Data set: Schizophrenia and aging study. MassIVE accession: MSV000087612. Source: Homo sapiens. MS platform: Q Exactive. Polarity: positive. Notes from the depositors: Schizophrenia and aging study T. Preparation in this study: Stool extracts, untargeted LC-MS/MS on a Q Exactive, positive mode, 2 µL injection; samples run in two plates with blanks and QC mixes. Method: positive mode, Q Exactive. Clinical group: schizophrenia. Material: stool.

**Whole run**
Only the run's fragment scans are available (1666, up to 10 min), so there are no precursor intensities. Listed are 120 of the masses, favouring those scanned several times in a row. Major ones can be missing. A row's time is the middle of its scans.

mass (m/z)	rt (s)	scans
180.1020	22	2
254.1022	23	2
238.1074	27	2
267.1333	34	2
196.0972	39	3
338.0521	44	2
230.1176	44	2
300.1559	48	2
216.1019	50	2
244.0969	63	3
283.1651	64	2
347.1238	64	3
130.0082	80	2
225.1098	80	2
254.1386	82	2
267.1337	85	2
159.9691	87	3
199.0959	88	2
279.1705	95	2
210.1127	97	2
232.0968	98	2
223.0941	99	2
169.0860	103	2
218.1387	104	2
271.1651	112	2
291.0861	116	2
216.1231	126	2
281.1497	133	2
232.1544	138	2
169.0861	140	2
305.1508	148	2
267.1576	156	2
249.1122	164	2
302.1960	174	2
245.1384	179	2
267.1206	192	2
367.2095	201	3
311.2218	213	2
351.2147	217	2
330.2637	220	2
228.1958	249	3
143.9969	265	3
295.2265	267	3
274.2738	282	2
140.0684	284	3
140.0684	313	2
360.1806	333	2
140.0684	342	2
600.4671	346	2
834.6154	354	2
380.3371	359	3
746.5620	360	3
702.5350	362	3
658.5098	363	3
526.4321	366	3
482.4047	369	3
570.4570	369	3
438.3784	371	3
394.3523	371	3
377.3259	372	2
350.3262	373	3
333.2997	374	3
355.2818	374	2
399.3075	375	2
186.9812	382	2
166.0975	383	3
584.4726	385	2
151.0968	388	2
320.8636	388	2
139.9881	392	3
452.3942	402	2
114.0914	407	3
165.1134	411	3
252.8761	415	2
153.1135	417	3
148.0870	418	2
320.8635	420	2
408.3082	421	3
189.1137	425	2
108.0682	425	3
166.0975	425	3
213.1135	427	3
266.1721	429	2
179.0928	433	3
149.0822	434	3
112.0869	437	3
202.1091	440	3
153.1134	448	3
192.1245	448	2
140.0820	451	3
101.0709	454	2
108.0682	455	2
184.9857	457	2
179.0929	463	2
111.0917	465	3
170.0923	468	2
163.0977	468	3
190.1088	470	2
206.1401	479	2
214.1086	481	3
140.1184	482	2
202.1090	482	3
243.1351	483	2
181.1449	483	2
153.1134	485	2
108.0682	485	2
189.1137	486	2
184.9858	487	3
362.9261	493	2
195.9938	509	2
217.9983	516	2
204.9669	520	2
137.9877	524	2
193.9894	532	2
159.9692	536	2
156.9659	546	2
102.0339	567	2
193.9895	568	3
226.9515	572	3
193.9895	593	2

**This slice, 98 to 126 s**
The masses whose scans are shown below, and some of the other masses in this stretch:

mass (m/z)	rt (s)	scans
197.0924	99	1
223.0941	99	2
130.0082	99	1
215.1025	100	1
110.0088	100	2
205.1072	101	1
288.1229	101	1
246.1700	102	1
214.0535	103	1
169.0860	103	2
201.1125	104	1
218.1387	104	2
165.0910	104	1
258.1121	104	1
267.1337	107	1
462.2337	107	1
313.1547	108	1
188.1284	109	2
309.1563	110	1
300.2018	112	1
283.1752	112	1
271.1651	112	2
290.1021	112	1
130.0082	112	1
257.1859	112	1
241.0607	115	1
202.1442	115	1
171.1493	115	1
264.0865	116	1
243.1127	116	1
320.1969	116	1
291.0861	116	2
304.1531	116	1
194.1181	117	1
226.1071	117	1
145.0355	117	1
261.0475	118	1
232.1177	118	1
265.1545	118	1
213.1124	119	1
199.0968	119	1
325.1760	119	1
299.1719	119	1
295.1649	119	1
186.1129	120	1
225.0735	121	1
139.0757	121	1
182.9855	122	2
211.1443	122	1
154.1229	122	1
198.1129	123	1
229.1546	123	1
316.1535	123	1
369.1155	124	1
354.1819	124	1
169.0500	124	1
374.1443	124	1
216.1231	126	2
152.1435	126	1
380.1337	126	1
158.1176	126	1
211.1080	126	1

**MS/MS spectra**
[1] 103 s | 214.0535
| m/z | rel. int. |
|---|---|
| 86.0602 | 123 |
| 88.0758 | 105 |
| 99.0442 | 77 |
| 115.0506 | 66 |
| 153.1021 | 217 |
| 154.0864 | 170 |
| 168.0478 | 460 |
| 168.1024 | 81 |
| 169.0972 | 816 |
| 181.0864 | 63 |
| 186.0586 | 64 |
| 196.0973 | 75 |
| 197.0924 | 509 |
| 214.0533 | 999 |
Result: Tentative composition C9H12NO3S+. This scan alone may not settle the call.

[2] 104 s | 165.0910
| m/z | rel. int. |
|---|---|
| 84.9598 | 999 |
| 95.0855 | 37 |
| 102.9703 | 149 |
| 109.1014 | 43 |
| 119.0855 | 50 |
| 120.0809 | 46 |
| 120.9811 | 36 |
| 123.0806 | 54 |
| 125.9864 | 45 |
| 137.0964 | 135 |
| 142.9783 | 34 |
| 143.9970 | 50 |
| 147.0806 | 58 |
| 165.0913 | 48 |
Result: The ion is C10H13O2+. Possibly formed in the source. Some main peaks are unassigned, so the spectrum may be mixed.

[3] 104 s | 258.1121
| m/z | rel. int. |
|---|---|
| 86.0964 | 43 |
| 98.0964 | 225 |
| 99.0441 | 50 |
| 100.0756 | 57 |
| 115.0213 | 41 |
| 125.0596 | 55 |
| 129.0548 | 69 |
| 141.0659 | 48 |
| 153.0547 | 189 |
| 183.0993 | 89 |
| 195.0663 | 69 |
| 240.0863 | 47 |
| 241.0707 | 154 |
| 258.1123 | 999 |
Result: Small ions: 153.0547 C8H9O3+, 129.0548 C6H9O3+, 125.0596 C7H9O2+, 100.0756 C5H10NO+, 99.0441 C5H7O2+, 86.0964 C5H12N+. Often a marker: 86.0964 (leucine or isoleucine immonium); isomers are possible.

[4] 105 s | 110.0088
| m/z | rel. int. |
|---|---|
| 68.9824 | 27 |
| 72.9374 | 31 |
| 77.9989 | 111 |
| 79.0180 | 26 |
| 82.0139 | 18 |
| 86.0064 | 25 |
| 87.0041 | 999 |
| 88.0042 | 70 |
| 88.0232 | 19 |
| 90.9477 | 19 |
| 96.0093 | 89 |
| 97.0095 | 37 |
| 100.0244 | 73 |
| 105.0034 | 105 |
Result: Probably not a sample metabolite as such: magnesium adduct ion, MgC3H4NO2+.

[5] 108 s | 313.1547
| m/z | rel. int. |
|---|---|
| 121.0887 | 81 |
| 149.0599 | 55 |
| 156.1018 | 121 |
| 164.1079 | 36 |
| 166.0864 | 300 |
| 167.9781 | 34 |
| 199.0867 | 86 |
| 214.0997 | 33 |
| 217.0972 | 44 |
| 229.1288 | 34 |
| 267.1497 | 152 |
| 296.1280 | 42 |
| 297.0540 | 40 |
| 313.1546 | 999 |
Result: [M+H]+ of C18H20N2O3; probably Phe-Phe, NC(Cc1ccccc1)C(=O)NC(Cc1ccccc1)C(=O)O or a near isomer. Class: Carboxylic acids and derivatives.
Peaks: m/z 121.0887 C8H11N+•; m/z 149.0599 C9H9O2+; m/z 156.1018 C8H14NO2+; m/z 164.1079 C10H14NO+; m/z 166.0864 C9H12NO2+; m/z 199.0867 C12H11N2O+; m/z 214.0997 C14H14O2+•; m/z 217.0972 C12H13N2O2+; m/z 267.1497 C17H19N2O+; m/z 296.1280 C18H18NO3+; m/z 313.1546 precursor
Structure candidates for C18H20N2O3 [M+H]+, most likely first: Phe-Phe, NC(Cc1ccccc1)C(=O)NC(Cc1ccccc1)C(=O)O: 46%; something else: 54%

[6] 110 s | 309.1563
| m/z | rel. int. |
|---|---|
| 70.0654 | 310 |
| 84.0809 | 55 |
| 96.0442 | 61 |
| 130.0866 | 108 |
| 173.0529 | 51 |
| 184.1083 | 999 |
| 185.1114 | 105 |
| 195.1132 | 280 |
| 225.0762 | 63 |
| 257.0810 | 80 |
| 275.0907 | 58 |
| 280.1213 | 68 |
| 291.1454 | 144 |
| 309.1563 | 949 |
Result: C14H21N4O4+; most likely C14H20N4O4 as [M+H]+. No structure assigned.
Peaks: m/z 70.0654 C4H8N+; m/z 84.0809 C5H10N+; m/z 96.0442 C5H6NO+; m/z 130.0866 C6H12NO2+; m/z 184.1083 C8H14N3O2+; m/z 195.1132 C10H15N2O2+; m/z 291.1454 C14H19N4O3+; m/z 309.1563 precursor
Structure candidates for C14H20N4O4 [M+H]+, most likely first: O=C1NCC(=O)N2CCCC2C(=O)NCC(=O)N2CCCC12: 26%; O=C1CNC(=O)C2CCCN2C(=O)C2CCCN2C(=O)CN1 (in silico): 8%; something else: 66%

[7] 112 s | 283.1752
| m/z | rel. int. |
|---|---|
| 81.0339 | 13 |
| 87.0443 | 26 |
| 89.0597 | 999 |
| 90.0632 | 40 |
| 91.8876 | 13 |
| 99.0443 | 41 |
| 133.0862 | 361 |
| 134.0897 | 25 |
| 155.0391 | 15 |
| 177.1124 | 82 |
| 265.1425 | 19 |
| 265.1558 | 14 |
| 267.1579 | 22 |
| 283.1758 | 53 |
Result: Likely Hexaethylene glycol, OCCOCCOCCOCCOCCOCCO (C12H26O7, [M+H]+). Class: Organooxygen compounds.
Peaks: m/z 89.0597 C4H9O2+ from *CCOCCO; m/z 99.0443 C5H7O2+; m/z 133.0862 C6H13O3+ from *CCOCCOCCO; m/z 177.1124 C8H17O4+ from *CCOCCOCCOCCO; m/z 283.1758 precursor
Structure candidates for C12H26O7 [M+H]+, most likely first: Hexaethylene glycol, OCCOCCOCCOCCOCCOCCO: 82%; something else: 18%

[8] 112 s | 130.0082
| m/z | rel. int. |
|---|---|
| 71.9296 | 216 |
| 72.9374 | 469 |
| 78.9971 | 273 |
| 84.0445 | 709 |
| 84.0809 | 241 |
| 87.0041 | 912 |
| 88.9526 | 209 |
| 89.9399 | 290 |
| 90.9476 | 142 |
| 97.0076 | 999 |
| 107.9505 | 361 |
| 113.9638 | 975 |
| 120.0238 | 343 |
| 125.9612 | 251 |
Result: No annotation.

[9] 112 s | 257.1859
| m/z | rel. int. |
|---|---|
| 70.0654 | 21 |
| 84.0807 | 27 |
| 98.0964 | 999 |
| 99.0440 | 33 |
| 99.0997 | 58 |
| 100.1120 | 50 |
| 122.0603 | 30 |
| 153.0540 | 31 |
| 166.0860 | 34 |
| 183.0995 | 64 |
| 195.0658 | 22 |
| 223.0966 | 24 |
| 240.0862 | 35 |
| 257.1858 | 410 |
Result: C13H25N2O3+; most likely C13H24N2O3 as [M+H]+. No structure assigned. Class: Carboxylic acids and derivatives. This scan alone may not settle the call.
Peaks: m/z 98.0964 C6H12N+; m/z 100.1120 C6H14N+; m/z 257.1858 precursor
Structure candidates for C13H24N2O3 [M+H]+, most likely first: 3-methyl-2-(3-piperidin-1-ylpropanoylamino)butanoic acid, CC(C)C(NC(=O)CCN1CCCCC1)C(=O)O: 8%; 4-methyl-2-[(2-piperidin-1-ylacetyl)amino]pentanoic acid, CC(C)CC(NC(=O)CN1CCCCC1)C(=O)O: 6%; 3-methyl-2-[(2-piperidin-1-ylacetyl)amino]pentanoic acid, CCC(C)C(NC(=O)CN1CCCCC1)C(=O)O: 4%; something else: 82%

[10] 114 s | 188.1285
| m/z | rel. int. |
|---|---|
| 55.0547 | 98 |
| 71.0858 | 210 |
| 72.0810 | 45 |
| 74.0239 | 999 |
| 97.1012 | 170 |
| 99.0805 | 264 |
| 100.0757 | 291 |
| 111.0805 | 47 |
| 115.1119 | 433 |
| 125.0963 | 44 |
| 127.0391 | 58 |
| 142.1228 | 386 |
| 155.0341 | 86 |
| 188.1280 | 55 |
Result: [M+H]+ of C9H17NO3; best candidate, uncertain: 2-amino-4-oxononanoic acid, CCCCCC(=O)CC(N)C(=O)O. Class: Carboxylic acids and derivatives.
Peaks: m/z 55.0547 C4H7+; m/z 71.0858 C5H11+; m/z 72.0810 C4H10N+; m/z 74.0239 C2H4NO2+; m/z 97.1012 C7H13+; m/z 99.0805 C6H11O+; m/z 100.0757 C5H10NO+; m/z 111.0805 C7H11O+; m/z 115.1119 C7H15O+; m/z 125.0963 C8H13O+; m/z 142.1228 C8H16NO+; m/z 188.1280 precursor
Structure candidates for C9H17NO3 [M+H]+, most likely first: 2-amino-4-oxononanoic acid, CCCCCC(=O)CC(N)C(=O)O: 68%; something else: 32%

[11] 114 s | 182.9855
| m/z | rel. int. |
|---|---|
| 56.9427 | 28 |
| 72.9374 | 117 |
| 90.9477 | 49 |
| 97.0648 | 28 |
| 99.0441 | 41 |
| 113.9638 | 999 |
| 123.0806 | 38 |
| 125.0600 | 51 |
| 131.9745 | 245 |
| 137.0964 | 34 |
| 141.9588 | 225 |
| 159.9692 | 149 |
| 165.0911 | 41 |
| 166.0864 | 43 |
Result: Reads as inorganic or metal-containing ion.

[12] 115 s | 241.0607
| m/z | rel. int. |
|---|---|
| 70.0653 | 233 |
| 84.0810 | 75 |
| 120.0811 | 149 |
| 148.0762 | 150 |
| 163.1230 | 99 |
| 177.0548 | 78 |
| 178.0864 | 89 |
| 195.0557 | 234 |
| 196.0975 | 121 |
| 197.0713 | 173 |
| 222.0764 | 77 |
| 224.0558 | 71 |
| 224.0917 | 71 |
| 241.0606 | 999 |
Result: C13H9N2O3+; most likely C13H8N2O3 as [M+H]+. No structure assigned.

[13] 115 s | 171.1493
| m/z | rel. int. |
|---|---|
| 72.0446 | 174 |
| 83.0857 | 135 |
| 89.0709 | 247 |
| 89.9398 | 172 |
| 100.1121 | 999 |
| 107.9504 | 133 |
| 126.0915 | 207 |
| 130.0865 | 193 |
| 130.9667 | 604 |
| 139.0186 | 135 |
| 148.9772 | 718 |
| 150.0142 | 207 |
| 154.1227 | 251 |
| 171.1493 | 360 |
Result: C9H19N2O+; most likely C9H18N2O as [M+H]+. No structure assigned. Some main peaks are unassigned, so the spectrum may be mixed.

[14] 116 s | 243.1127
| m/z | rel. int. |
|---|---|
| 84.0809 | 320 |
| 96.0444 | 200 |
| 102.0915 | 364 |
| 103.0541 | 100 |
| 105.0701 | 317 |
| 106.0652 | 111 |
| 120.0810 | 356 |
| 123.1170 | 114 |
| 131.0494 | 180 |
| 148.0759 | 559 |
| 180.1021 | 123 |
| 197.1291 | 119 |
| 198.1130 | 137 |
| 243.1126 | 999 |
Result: Tentative composition C14H15N2O2+.
Peaks: m/z 84.0809 C5H10N+; m/z 96.0444 C5H6NO+; m/z 103.0541 C8H7+; m/z 105.0701 C8H9+; m/z 106.0652 C7H8N+; m/z 120.0810 C8H10N+; m/z 131.0494 C9H7O+; m/z 148.0759 C9H10NO+; m/z 243.1126 precursor
Structure candidates for C14H15N2O2 [M]+, most likely first: CC(C(=O)Nc1ccccc1)[n+]1cccc(O)c1 (in silico): 13%; something else: 87%

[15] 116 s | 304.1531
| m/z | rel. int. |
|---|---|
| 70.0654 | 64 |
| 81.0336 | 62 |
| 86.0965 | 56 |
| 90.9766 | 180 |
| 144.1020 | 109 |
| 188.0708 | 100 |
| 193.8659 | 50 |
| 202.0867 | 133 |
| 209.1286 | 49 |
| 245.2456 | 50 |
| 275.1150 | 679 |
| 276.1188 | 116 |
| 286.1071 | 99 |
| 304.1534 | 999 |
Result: Tentative composition C17H22NO4+. This scan alone may not settle the call.
Peaks: m/z 70.0654 C4H8N+; m/z 81.0336 C5H5O+; m/z 86.0965 C5H12N+; m/z 144.1020 C7H14NO2+; m/z 188.0708 C11H10NO2+; m/z 202.0867 C12H12NO2+; m/z 275.1150 C15H17NO4+•; m/z 304.1534 precursor

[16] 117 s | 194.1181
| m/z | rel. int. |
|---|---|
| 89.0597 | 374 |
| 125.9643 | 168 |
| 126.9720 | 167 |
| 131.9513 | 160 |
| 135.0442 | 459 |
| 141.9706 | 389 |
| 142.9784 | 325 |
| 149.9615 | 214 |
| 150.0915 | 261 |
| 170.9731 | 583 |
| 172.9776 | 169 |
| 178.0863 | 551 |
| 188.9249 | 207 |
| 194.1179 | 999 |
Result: Tentative composition C11H16NO2+. This scan alone may not settle the call.

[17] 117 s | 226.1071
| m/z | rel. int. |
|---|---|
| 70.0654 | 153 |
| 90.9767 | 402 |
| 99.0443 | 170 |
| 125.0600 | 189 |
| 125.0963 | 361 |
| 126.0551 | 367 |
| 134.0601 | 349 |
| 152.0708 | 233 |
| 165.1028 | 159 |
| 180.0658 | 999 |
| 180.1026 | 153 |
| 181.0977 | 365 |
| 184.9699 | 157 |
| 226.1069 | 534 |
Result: C11H16NO4+; most likely C11H15NO4 as [M+H]+. No structure assigned.
Peaks: m/z 70.0654 C4H8N+; m/z 99.0443 C5H7O2+; m/z 125.0600 C7H9O2+; m/z 125.0963 C8H13O+; m/z 126.0551 C6H8NO2+; m/z 134.0601 C8H8NO+; m/z 152.0708 C8H10NO2+; m/z 180.0658 C9H10NO3+; m/z 180.1026 C10H14NO2+; m/z 226.1069 precursor

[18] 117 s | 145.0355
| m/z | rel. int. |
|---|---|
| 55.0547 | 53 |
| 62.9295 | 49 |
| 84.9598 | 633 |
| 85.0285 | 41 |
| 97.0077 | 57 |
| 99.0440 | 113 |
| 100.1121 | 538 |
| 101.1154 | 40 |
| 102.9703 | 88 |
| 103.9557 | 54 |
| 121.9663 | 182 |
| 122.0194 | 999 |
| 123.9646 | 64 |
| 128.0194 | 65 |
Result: Small ions: 99.0440 C5H7O2+.

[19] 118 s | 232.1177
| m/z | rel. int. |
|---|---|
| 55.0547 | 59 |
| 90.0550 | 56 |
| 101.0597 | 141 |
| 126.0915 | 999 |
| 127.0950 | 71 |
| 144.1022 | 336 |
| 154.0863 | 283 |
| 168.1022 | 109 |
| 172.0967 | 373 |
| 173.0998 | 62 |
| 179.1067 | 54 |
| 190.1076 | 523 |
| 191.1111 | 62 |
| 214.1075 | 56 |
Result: C10H18NO5+; most likely C10H17NO5 as [M+H]+. No structure assigned. Class: Carboxylic acids and derivatives.
Peaks: m/z 55.0547 C4H7+; m/z 90.0550 C3H8NO2+; m/z 101.0597 C5H9O2+; m/z 126.0915 C7H12NO+; m/z 144.1022 C7H14NO2+; m/z 154.0863 C8H12NO2+; m/z 168.1022 C9H14NO2+; m/z 172.0967 C8H14NO3+; m/z 190.1076 C8H16NO4+; m/z 214.1075 C10H16NO4+

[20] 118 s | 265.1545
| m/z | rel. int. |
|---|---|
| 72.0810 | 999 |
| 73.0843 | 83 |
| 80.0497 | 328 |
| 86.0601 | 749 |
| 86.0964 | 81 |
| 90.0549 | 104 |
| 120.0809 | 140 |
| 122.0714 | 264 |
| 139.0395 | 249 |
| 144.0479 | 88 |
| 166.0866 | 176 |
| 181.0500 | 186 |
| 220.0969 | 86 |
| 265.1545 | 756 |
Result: Tentatively Valylphenylalanine, CC(C)C(N)C(=O)NC(Cc1ccccc1)C(=O)O or a related isomer (C14H20N2O3, [M+H]+). Class: Carboxylic acids and derivatives.
Peaks: m/z 72.0810 C4H10N+; m/z 80.0497 C5H6N+; m/z 86.0601 C4H8NO+; m/z 86.0964 C5H12N+; m/z 90.0549 C3H8NO2+; m/z 120.0809 C8H10N+; m/z 139.0395 C7H7O3+; m/z 166.0866 C9H12NO2+; m/z 220.0969 C12H14NO3+; m/z 265.1545 precursor
Structure candidates for C14H20N2O3 [M+H]+, most likely first: Valylphenylalanine, CC(C)C(N)C(=O)NC(Cc1ccccc1)C(=O)O: 42%; something else: 58%

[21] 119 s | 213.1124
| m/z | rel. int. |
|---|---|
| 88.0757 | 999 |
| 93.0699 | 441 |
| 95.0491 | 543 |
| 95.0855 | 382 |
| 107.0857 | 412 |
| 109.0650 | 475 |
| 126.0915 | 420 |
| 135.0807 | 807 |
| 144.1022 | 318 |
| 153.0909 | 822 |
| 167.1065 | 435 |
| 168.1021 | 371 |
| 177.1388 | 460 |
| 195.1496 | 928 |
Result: The ion is C11H17O4+.
Peaks: m/z 93.0699 C7H9+; m/z 95.0491 C6H7O+; m/z 95.0855 C7H11+; m/z 107.0857 C8H11+; m/z 109.0650 C7H9O+; m/z 135.0807 C9H11O+; m/z 153.0909 C9H13O2+; m/z 167.1065 C10H15O2+

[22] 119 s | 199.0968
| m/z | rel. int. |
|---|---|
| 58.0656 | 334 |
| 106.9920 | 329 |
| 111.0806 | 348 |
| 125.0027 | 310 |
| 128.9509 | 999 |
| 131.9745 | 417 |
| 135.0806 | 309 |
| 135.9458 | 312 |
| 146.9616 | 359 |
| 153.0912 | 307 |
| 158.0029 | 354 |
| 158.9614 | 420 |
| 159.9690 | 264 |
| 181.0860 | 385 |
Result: Precursor loses H2O to 181.0860, CH2O2 to 153.0912, CH2O2 + H2O to 135.0806. Small ions: 135.0806 C9H11O+, 111.0806 C7H11O+, 58.0656 C3H8N+.

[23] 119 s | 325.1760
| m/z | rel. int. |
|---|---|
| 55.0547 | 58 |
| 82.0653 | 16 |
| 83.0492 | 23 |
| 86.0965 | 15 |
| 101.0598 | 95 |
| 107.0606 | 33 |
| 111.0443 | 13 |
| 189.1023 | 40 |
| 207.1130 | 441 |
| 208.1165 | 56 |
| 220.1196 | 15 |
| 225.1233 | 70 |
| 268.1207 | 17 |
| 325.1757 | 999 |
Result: Tentative composition C16H25N2O5+. Another ion of the same compound would help confirm this.
Peaks: m/z 55.0547 C4H7+; m/z 83.0492 C5H7O+; m/z 101.0598 C5H9O2+; m/z 107.0606 C6H7N2+; m/z 189.1023 C11H13N2O+; m/z 207.1130 C11H15N2O2+; m/z 225.1233 C11H17N2O3+; m/z 325.1757 precursor

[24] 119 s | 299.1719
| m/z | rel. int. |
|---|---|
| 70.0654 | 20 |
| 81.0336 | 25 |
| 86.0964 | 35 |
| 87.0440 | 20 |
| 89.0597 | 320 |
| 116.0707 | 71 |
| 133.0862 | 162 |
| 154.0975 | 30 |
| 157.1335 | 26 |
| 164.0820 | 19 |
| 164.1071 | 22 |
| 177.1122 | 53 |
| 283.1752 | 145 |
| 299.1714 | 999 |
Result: Small ions: 164.1071 C10H14NO+, 157.1335 C8H17N2O+, 154.0975 C7H12N3O+, 133.0862 C6H13O3+, 116.0707 C5H10NO2+, 89.0597 C4H9O2+, 87.0440 C4H7O2+, 86.0964 C5H12N+, 81.0336 C5H5O+, 70.0654 C4H8N+. Often a marker: 133.0862 (polyethylene glycol unit), 89.0597 (polyethylene glycol unit); isomers are possible.

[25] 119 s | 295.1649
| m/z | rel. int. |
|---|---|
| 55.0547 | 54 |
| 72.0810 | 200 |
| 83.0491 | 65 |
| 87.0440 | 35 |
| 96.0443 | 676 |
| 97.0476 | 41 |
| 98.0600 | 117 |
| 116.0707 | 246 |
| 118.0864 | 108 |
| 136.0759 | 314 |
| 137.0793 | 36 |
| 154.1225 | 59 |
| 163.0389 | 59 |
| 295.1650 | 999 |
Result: C15H23N2O4+; most likely C15H22N2O4 as [M+H]+. No structure assigned. Class: Carboxylic acids and derivatives.
Peaks: m/z 55.0547 C4H7+; m/z 72.0810 C4H10N+; m/z 83.0491 C5H7O+; m/z 87.0440 C4H7O2+; m/z 96.0443 C5H6NO+; m/z 98.0600 C5H8NO+; m/z 116.0707 C5H10NO2+; m/z 118.0864 C5H12NO2+; m/z 136.0759 C8H10NO+; m/z 154.1225 C9H16NO+; m/z 163.0389 C9H7O3+; m/z 295.1650 precursor
Structure candidates for C15H22N2O4 [M+H]+, most likely first: H-Tyr-Ile-OH, CCC(C)C(NC(=O)C(N)Cc1ccc(O)cc1)C(=O)O: 11%; H-Tyr-Leu-OH, CC(C)CC(NC(=O)C(N)Cc1ccc(O)cc1)C(=O)O: 10%; something else: 79%

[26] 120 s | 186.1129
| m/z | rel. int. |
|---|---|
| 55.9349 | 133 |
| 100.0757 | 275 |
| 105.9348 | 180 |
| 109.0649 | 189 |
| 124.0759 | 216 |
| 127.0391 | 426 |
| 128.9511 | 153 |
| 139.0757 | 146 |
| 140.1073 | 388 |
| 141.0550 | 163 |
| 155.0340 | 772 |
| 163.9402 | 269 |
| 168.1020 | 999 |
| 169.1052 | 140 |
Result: Tentative composition C9H16NO3+.
Peaks: m/z 100.0757 C5H10NO+; m/z 109.0649 C7H9O+; m/z 124.0759 C7H10NO+; m/z 127.0391 C6H7O3+; m/z 139.0757 C8H11O2+; m/z 140.1073 C8H14NO+; m/z 141.0550 C7H9O3+; m/z 168.1020 C9H14NO2+

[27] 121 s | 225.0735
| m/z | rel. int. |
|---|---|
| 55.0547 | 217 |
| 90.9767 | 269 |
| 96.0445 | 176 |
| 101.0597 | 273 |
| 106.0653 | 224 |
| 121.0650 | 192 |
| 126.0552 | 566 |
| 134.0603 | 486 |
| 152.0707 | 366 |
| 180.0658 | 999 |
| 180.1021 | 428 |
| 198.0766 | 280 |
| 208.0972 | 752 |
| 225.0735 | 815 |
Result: Tentative composition C9H14NaO5+. Another ion of the same compound would help confirm this. Some main peaks are unassigned, so the spectrum may be mixed.

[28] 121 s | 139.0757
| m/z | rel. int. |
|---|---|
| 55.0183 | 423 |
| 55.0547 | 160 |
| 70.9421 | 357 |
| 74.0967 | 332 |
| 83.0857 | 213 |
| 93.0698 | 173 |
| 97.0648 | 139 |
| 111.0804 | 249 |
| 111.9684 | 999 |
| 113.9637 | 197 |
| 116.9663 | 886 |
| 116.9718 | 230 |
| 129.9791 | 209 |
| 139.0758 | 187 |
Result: The ion is C8H11O2+. Possibly formed in the source. Some main peaks are unassigned, so the spectrum may be mixed.

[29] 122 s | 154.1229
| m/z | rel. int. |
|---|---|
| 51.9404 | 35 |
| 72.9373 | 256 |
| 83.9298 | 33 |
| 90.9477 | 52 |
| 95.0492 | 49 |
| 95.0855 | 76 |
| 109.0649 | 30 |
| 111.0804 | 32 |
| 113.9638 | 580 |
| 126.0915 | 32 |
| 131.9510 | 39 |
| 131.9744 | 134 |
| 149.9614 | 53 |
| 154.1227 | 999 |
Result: Reads as inorganic or metal-containing ion.

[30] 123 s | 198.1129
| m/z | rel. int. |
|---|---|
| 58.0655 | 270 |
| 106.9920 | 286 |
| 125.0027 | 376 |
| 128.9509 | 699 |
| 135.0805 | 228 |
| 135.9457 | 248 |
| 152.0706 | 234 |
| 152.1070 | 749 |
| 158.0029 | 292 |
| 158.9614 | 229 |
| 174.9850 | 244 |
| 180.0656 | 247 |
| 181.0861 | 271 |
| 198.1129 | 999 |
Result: C10H16NO3+; most likely C10H15NO3 as [M+H]+. No structure assigned.
Peaks: m/z 58.0655 C3H8N+; m/z 135.0805 C9H11O+; m/z 152.0706 C8H10NO2+; m/z 152.1070 C9H14NO+; m/z 181.0861 C10H13O3+; m/z 198.1129 precursor

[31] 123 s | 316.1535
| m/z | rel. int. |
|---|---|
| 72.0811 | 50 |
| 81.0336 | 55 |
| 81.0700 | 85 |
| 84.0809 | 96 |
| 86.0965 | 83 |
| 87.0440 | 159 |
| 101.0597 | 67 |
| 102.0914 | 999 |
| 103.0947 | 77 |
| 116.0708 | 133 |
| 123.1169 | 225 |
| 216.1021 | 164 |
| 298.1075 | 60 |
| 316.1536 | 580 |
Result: Small ions: 123.1169 C9H15+, 116.0708 C5H10NO2+, 102.0914 C5H12NO+, 101.0597 C5H9O2+, 87.0440 C4H7O2+, 86.0965 C5H12N+, 84.0809 C5H10N+, 81.0700 C6H9+, 81.0336 C5H5O+. Candidate ion formulas, none certain: C18H22NO4+, score 0.45.

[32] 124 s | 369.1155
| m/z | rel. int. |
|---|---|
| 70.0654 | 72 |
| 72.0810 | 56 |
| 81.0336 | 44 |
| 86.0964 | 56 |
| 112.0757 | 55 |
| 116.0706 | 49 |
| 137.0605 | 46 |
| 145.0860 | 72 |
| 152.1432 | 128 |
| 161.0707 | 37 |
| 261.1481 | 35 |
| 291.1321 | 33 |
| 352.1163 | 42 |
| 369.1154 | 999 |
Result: Small ions: 152.1432 C10H18N+, 145.0860 C7H13O3+, 137.0605 C8H9O2+, 116.0706 C5H10NO2+, 112.0757 C6H10NO+, 86.0964 C5H12N+, 81.0336 C5H5O+, 72.0810 C4H10N+, 70.0654 C4H8N+. Often a marker: 86.0964 (leucine or isoleucine immonium), 70.0654 (proline immonium); isomers are possible.

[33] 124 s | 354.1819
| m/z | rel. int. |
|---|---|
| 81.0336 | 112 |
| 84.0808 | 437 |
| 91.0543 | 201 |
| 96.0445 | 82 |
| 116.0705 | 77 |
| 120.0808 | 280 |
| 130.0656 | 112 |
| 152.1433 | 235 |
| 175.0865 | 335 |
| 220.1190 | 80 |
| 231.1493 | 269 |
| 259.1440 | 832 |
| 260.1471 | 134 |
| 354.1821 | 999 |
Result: Small ions: 152.1433 C10H18N+, 130.0656 C9H8N+, 120.0808 C8H10N+, 116.0705 C5H10NO2+, 96.0445 C5H6NO+, 91.0543 C7H7+, 84.0808 C5H10N+, 81.0336 C5H5O+. Often a marker: 120.0808 (phenylalanine immonium), 91.0543 (benzyl or tropylium), 84.0808 (lysine or pipecolate immonium); isomers are possible. Candidate ion formulas, none certain: C20H24N3O3+, score 0.20.

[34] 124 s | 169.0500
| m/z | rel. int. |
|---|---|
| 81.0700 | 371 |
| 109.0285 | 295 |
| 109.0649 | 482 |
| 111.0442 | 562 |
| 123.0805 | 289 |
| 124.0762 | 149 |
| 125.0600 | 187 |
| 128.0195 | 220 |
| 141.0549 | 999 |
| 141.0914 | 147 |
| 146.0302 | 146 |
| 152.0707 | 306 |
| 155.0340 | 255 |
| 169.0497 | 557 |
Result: C8H9O4+; most likely C8H8O4 as [M+H]+. No structure assigned. This scan alone may not settle the call.
Peaks: m/z 81.0700 C6H9+; m/z 109.0285 C6H5O2+; m/z 111.0442 C6H7O2+; m/z 125.0600 C7H9O2+; m/z 141.0549 C7H9O3+; m/z 155.0340 C7H7O4+; m/z 169.0497 precursor
Structure candidates for C8H8O4 [M+H]+, most likely first: 2,6-Dimethoxyquinone, COC1=CC(=O)C=C(OC)C1=O: 22%; 2,5-Dimethoxy-1,4-benzoquinone, COC1=CC(=O)C(OC)=CC1=O: 17%; 2,3-Dimethoxy-1,4-benzoquinone, COC1=C(OC)C(=O)C=CC1=O: 6%; 4,5-dimethoxycyclohexa-3,5-diene-1,2-dione, COC1=CC(=O)C(=O)C=C1OC: 3%; 3,5-dimethoxycyclohexa-3,5-diene-1,2-dione, COC1=CC(=O)C(=O)C(OC)=C1: 3%; something else: 49%

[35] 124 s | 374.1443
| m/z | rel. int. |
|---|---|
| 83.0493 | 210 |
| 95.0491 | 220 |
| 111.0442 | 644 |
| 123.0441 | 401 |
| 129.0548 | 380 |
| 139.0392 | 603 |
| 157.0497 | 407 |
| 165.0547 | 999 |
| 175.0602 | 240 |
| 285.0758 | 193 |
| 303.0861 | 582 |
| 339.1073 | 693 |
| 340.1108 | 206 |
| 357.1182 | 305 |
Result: The ion is C16H24NO9+. Class: Organooxygen compounds.
Peaks: m/z 83.0493 C5H7O+; m/z 95.0491 C6H7O+; m/z 111.0442 C6H7O2+; m/z 123.0441 C7H7O2+; m/z 129.0548 C6H9O3+; m/z 139.0392 C7H7O3+; m/z 157.0497 C7H9O4+; m/z 165.0547 C9H9O3+; m/z 175.0602 C7H11O5+; m/z 285.0758 C16H13O5+; m/z 303.0861 C16H15O6+; m/z 339.1073 C16H19O8+; m/z 357.1182 C16H21O9+

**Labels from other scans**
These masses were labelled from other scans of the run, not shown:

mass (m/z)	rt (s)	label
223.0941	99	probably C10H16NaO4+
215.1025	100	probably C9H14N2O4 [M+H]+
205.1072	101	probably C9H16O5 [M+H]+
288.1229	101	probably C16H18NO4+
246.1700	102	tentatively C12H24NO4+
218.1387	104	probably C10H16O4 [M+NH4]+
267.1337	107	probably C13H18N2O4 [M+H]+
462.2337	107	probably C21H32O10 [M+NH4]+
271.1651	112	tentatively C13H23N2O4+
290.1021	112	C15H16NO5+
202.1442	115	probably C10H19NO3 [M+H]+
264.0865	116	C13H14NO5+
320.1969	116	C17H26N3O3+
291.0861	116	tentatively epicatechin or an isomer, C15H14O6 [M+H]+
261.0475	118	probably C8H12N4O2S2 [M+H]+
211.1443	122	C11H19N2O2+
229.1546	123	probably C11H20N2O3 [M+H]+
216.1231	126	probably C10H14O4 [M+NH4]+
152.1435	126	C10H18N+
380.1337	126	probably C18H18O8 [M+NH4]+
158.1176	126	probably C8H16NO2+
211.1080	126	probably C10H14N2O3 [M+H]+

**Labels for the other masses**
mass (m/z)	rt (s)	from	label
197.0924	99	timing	probably [M+H-H2O]+ of the molecule that gives 215.1025 (C9H14N2O4)
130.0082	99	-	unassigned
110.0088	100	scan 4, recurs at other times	probably a magnesium adduct ion (perhaps background, or a peak's tail)
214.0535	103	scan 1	tentatively C9H12NO3S+
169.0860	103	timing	probably [M+H-2H2O]+ of the molecule that gives 205.1072 (C9H16O5)
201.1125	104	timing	probably [M+H]+ of the molecule that gives 218.1387 (C10H16O4)
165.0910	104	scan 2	probably C10H13O2+ (the spectrum may be mixed)
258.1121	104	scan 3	unassigned
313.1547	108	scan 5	likely Phe-Phe or an isomer, C18H20N2O3 [M+H]+
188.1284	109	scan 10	tentatively 2-amino-4-oxononanoic acid, C9H17NO3 [M+H]+
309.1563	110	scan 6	probably C14H20N4O4 [M+H]+
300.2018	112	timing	probably [M+NH4]+ of the molecule that gives 283.1752 (likely Hexaethylene glycol), usually a lab contaminant
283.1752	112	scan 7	likely Hexaethylene glycol, C12H26O7 [M+H]+, usually a lab contaminant
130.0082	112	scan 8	unassigned
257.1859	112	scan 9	probably C13H24N2O3 [M+H]+
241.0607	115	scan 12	probably C13H8N2O3 [M+H]+
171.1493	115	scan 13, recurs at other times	probably C9H18N2O [M+H]+ (the spectrum may be mixed) (perhaps background, or a peak's tail)
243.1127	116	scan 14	tentatively C14H15N2O2+
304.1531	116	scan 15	tentatively C17H22NO4+
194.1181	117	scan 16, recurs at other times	tentatively C11H16NO2+ (perhaps background, or a peak's tail)
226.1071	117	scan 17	probably C11H15NO4 [M+H]+
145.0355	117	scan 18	unassigned
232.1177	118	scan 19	probably C10H17NO5 [M+H]+
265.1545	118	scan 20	tentatively Valylphenylalanine or an isomer, C14H20N2O3 [M+H]+
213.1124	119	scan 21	C11H17O4+
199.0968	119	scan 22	unassigned
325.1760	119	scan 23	tentatively C16H25N2O5+
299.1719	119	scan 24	unassigned
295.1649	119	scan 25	probably C15H22N2O4 [M+H]+
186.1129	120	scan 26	tentatively C9H16NO3+
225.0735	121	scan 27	tentatively C9H14NaO5+ (the spectrum may be mixed)
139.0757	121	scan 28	probably C8H11O2+ (the spectrum may be mixed)
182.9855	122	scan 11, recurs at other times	probably an inorganic or metal-containing ion (perhaps background, or a peak's tail)
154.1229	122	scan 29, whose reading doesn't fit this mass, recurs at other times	unassigned (perhaps background, or a peak's tail)
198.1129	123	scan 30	probably C10H15NO3 [M+H]+
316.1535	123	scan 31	unassigned
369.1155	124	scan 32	unassigned
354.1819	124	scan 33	unassigned
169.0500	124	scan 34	probably C8H8O4 [M+H]+
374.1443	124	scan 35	C16H24NO9+

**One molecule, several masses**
- At 100 s, 2 masses probably come from one molecule, C9H14N2O4: 215.1025 [M+H]+ and 197.0924 [M+H-H2O]+.
- At 101 s, 2 masses probably come from one molecule, C9H16O5: 205.1072 [M+H]+ and 169.0860 [M+H-2H2O]+.
- At 104 s, 2 masses probably come from one molecule, C10H16O4: 218.1387 [M+NH4]+ and 201.1125 [M+H]+.
- At 112 s, 2 masses probably come from one molecule, likely Hexaethylene glycol (C12H26O7), usually a lab contaminant: 283.1752 [M+H]+ and 300.2018 [M+NH4]+.